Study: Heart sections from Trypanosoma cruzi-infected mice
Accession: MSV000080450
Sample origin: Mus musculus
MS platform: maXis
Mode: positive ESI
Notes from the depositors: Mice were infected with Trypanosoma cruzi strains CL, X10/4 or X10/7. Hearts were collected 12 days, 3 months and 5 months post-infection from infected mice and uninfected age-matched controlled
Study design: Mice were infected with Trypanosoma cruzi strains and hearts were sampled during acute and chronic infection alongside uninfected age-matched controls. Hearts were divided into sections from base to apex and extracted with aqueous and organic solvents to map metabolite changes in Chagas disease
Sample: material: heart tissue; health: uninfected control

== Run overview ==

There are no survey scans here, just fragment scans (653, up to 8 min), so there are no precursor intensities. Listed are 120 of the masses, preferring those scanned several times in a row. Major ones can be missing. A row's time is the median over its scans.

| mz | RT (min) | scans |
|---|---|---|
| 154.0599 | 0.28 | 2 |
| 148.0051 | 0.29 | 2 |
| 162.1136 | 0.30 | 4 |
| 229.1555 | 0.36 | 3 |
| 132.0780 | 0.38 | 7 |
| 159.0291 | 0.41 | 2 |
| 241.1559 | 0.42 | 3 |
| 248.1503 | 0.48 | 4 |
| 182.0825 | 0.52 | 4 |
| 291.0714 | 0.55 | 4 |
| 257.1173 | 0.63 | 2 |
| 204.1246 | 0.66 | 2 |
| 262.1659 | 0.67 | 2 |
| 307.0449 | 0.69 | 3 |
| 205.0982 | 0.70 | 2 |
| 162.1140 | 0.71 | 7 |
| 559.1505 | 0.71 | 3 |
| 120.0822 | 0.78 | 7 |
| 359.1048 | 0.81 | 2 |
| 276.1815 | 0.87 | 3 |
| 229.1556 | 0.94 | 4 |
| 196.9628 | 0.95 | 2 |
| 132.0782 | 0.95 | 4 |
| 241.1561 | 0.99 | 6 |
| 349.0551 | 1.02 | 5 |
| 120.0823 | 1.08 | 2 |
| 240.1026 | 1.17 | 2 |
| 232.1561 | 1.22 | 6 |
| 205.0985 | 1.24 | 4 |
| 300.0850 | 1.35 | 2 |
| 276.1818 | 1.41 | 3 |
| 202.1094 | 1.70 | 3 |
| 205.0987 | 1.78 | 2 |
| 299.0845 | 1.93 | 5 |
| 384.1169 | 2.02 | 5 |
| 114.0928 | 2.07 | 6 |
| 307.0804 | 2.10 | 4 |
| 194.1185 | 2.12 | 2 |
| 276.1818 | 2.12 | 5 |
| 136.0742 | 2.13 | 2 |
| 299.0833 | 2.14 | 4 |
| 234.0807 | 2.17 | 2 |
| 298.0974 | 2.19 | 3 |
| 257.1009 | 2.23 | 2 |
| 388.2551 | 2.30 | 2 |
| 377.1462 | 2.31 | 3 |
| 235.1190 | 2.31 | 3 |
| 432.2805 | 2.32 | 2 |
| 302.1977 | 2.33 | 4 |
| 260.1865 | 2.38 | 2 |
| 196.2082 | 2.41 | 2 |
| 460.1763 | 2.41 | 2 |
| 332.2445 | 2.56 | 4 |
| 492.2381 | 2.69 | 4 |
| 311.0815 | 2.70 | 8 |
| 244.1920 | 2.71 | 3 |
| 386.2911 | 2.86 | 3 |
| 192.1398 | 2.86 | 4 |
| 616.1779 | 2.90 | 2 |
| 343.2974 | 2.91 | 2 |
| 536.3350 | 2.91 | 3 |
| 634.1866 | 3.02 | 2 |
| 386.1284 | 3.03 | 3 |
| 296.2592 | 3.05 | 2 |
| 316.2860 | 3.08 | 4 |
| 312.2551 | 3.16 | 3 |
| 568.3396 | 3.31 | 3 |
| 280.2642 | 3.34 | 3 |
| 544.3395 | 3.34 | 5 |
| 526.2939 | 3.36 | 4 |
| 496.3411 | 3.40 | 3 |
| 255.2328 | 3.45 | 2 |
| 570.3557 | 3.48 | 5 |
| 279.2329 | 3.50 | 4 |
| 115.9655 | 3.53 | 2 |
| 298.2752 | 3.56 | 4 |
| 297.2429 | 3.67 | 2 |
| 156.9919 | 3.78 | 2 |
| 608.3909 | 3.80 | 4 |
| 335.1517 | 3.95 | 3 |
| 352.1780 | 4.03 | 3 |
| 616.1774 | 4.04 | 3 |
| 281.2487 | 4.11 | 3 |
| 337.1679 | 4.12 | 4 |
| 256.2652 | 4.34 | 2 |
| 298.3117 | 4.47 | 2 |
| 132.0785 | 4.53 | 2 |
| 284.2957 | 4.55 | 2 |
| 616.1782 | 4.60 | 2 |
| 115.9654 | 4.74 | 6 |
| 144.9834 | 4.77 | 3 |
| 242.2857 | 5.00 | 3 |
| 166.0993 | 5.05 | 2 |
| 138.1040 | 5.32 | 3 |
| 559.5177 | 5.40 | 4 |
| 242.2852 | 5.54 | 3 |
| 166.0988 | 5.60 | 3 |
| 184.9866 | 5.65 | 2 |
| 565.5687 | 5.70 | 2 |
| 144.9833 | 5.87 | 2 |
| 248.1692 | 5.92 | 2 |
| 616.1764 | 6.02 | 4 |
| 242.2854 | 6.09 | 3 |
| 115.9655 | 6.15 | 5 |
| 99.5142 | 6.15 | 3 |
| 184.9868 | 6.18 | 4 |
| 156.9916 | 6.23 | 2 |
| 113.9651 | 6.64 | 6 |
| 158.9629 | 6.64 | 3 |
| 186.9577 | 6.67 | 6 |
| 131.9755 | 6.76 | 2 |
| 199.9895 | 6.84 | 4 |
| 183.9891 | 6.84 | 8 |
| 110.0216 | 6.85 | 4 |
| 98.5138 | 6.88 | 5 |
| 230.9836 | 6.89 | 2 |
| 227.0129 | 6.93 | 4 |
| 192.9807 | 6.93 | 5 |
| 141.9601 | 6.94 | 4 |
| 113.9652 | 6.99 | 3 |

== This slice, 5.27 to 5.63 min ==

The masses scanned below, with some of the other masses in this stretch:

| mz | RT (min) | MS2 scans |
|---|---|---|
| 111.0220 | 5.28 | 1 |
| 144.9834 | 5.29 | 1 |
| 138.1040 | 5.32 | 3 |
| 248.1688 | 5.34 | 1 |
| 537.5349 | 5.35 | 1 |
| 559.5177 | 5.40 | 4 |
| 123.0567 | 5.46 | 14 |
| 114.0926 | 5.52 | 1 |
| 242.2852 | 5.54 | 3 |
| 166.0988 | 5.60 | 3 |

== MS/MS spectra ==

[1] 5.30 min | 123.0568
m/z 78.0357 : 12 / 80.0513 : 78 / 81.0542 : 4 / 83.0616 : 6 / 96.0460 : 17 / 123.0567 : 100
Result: Precursor loses HCN to 96.0460, HNCO to 80.0513, CH3NO to 78.0357. Small ions: 83.0616 C4H7N2+, 80.0513 C5H6N+.

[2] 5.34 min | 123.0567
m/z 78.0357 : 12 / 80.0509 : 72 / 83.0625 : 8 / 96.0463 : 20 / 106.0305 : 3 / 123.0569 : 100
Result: Likely Nicotinamide, NC(=O)c1cccnc1 (C6H6N2O, [M+H]+). Likely class: Pyridines and derivatives. This scan alone may not settle the call.
Possible structures for C6H6N2O [M+H]+ (probability): 80% Nicotinamide, NC(=O)c1cccnc1; 20% not listed
Fragment ions: 78.0357 C5H4N+ loss of CH3NO; 80.0509 C5H6N+ loss of HNCO; 96.0463 C5H6NO+ loss of HCN; 123.0569 C6H7N2O+ (precursor)

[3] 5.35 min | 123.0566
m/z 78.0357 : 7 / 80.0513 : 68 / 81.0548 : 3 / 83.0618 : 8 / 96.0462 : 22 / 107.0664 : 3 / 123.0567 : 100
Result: Likely Nicotinamide, NC(=O)c1cccnc1 (C6H6N2O, [M+H]+). Likely class: Pyridines and derivatives.
Possible structures for C6H6N2O [M+H]+ (probability): 88% Nicotinamide, NC(=O)c1cccnc1; 12% not listed
Fragment ions: 78.0357 C5H4N+ loss of CH3NO; 80.0513 C5H6N+ loss of HNCO; 96.0462 C5H6NO+ loss of HCN; 123.0567 C6H7N2O+ (precursor)

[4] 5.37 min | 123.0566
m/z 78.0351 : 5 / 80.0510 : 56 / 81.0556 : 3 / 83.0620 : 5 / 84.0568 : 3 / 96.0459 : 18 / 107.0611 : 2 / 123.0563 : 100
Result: Likely Nicotinamide, NC(=O)c1cccnc1 (C6H6N2O, [M+H]+). Likely class: Pyridines and derivatives.
Possible structures for C6H6N2O [M+H]+ (probability): 89% Nicotinamide, NC(=O)c1cccnc1; 11% not listed
Fragment ions: 78.0351 C5H4N+ loss of CH3NO; 80.0510 C5H6N+ loss of HNCO; 96.0459 C5H6NO+ loss of HCN; 123.0563 C6H7N2O+ (precursor)

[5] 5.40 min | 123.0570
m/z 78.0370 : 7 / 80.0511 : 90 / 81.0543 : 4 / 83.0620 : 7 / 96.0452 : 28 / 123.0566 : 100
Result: Precursor loses HNCO to 80.0511. Small ions: 83.0620 C4H7N2+, 80.0511 C5H6N+.

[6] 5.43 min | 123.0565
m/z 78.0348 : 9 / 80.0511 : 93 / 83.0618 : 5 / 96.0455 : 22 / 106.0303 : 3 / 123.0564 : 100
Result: Likely Nicotinamide, NC(=O)c1cccnc1 (C6H6N2O, [M+H]+). Likely class: Pyridines and derivatives.
Possible structures for C6H6N2O [M+H]+ (probability): 89% Nicotinamide, NC(=O)c1cccnc1; 11% not listed
Fragment ions: 78.0348 C5H4N+ loss of CH3NO; 80.0511 C5H6N+ loss of HNCO; 96.0455 C5H6NO+ loss of HCN; 123.0564 C6H7N2O+ (precursor)

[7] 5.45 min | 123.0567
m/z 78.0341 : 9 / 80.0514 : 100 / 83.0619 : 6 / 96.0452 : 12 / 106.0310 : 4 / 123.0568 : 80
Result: Likely Nicotinamide, NC(=O)c1cccnc1 (C6H6N2O, [M+H]+). Likely class: Pyridines and derivatives. This scan alone may not settle the call.
Possible structures for C6H6N2O [M+H]+ (probability): 78% Nicotinamide, NC(=O)c1cccnc1; 22% not listed
Fragment ions: 78.0341 C5H4N+ loss of CH3NO; 80.0514 C5H6N+ loss of HNCO; 96.0452 C5H6NO+ loss of HCN; 123.0568 C6H7N2O+ (precursor)

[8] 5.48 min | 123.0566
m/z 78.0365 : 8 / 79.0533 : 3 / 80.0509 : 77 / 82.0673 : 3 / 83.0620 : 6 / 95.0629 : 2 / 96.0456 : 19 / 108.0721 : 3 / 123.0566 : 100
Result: Likely Nicotinamide, NC(=O)c1cccnc1 (C6H6N2O, [M+H]+). Likely class: Pyridines and derivatives. This scan alone may not settle the call.
Possible structures for C6H6N2O [M+H]+ (probability): 80% Nicotinamide, NC(=O)c1cccnc1; 20% not listed
Fragment ions: 80.0509 C5H6N+ loss of HNCO; 96.0456 C5H6NO+ loss of HCN; 123.0566 C6H7N2O+ (precursor)

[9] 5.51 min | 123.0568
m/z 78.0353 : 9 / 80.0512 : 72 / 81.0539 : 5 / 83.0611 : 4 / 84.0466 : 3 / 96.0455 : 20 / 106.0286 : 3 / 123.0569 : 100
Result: Likely Nicotinamide, NC(=O)c1cccnc1 (C6H6N2O, [M+H]+). Likely class: Pyridines and derivatives. This scan alone may not settle the call.
Possible structures for C6H6N2O [M+H]+ (probability): 80% Nicotinamide, NC(=O)c1cccnc1; 20% not listed
Fragment ions: 78.0353 C5H4N+ loss of CH3NO; 80.0512 C5H6N+ loss of HNCO; 84.0466 C4H6NO+ loss of C2HN; 96.0455 C5H6NO+ loss of HCN; 123.0569 C6H7N2O+ (precursor)

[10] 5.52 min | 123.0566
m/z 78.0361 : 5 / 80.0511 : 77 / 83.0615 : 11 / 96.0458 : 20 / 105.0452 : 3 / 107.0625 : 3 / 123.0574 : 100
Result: Likely Nicotinamide, NC(=O)c1cccnc1 (C6H6N2O, [M+H]+). Likely class: Pyridines and derivatives.
Possible structures for C6H6N2O [M+H]+ (probability): 89% Nicotinamide, NC(=O)c1cccnc1; 11% not listed
Fragment ions: 78.0361 C5H4N+ loss of CH3NO; 80.0511 C5H6N+ loss of HNCO; 96.0458 C5H6NO+ loss of HCN; 123.0574 C6H7N2O+ (precursor)

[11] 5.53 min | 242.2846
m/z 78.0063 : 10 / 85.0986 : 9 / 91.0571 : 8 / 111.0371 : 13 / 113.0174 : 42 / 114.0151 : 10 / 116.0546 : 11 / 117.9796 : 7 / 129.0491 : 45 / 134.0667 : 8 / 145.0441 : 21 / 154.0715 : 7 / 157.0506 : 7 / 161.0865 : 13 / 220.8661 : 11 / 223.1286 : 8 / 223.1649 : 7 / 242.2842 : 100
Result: Ion formula probably C16H36N+. Much of the strong signal is not assigned to this ion.

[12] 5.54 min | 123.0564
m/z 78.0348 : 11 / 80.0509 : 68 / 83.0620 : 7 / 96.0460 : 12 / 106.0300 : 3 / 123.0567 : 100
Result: Likely Nicotinamide, NC(=O)c1cccnc1 (C6H6N2O, [M+H]+). Likely class: Pyridines and derivatives.
Possible structures for C6H6N2O [M+H]+ (probability): 89% Nicotinamide, NC(=O)c1cccnc1; 11% not listed
Fragment ions: 78.0348 C5H4N+ loss of CH3NO; 80.0509 C5H6N+ loss of HNCO; 96.0460 C5H6NO+ loss of HCN; 106.0300 C6H4NO+ loss of NH3; 123.0567 C6H7N2O+ (precursor)

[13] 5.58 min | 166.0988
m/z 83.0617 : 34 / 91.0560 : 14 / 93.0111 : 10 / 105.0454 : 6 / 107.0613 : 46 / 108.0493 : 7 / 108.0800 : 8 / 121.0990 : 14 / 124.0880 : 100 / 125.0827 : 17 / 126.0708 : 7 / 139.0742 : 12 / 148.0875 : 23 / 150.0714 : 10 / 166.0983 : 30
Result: Likely formula C8H11N3O ([M+H]+, ion C8H12N3O+).
Fragment ions: 83.0617 C4H7N2+ loss of C4H5NO; 91.0560 C7H7+ loss of CH5N3O; 105.0454 C6H5N2+ loss of C2H7NO; 107.0613 C6H7N2+ loss of C2H5NO; 124.0880 C6H10N3+ loss of C2H2O; 148.0875 C8H10N3+ loss of H2O; 166.0983 C8H12N3O+ (precursor)

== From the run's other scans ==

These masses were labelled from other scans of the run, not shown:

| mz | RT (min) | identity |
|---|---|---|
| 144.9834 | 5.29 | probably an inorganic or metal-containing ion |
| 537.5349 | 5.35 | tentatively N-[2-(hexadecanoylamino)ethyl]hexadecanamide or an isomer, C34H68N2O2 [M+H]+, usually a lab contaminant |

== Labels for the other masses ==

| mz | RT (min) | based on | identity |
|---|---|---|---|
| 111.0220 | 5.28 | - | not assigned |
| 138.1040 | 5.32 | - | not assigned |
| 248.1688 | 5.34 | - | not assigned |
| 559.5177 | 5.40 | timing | probably [M+Na]+ of the molecule that gives 537.5349 (tentatively N-[2-(hexadecanoylamino)ethyl]hexadecanamide or an isomer), usually a lab contaminant |
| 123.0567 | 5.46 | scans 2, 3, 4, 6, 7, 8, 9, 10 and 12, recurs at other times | likely Nicotinamide, C6H6N2O [M+H]+ (perhaps background, or a peak's tail) |
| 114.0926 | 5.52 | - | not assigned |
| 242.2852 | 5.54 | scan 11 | tentatively C16H36N+ (the spectrum may be mixed) |
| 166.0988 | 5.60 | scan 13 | probably C8H11N3O [M+H]+ |

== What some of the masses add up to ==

- At 5.35 min, 2 masses probably come from one molecule, tentatively N-[2-(hexadecanoylamino)ethyl]hexadecanamide or an isomer (C34H68N2O2), usually a lab contaminant: 537.5349 [M+H]+ and 559.5177 [M+Na]+.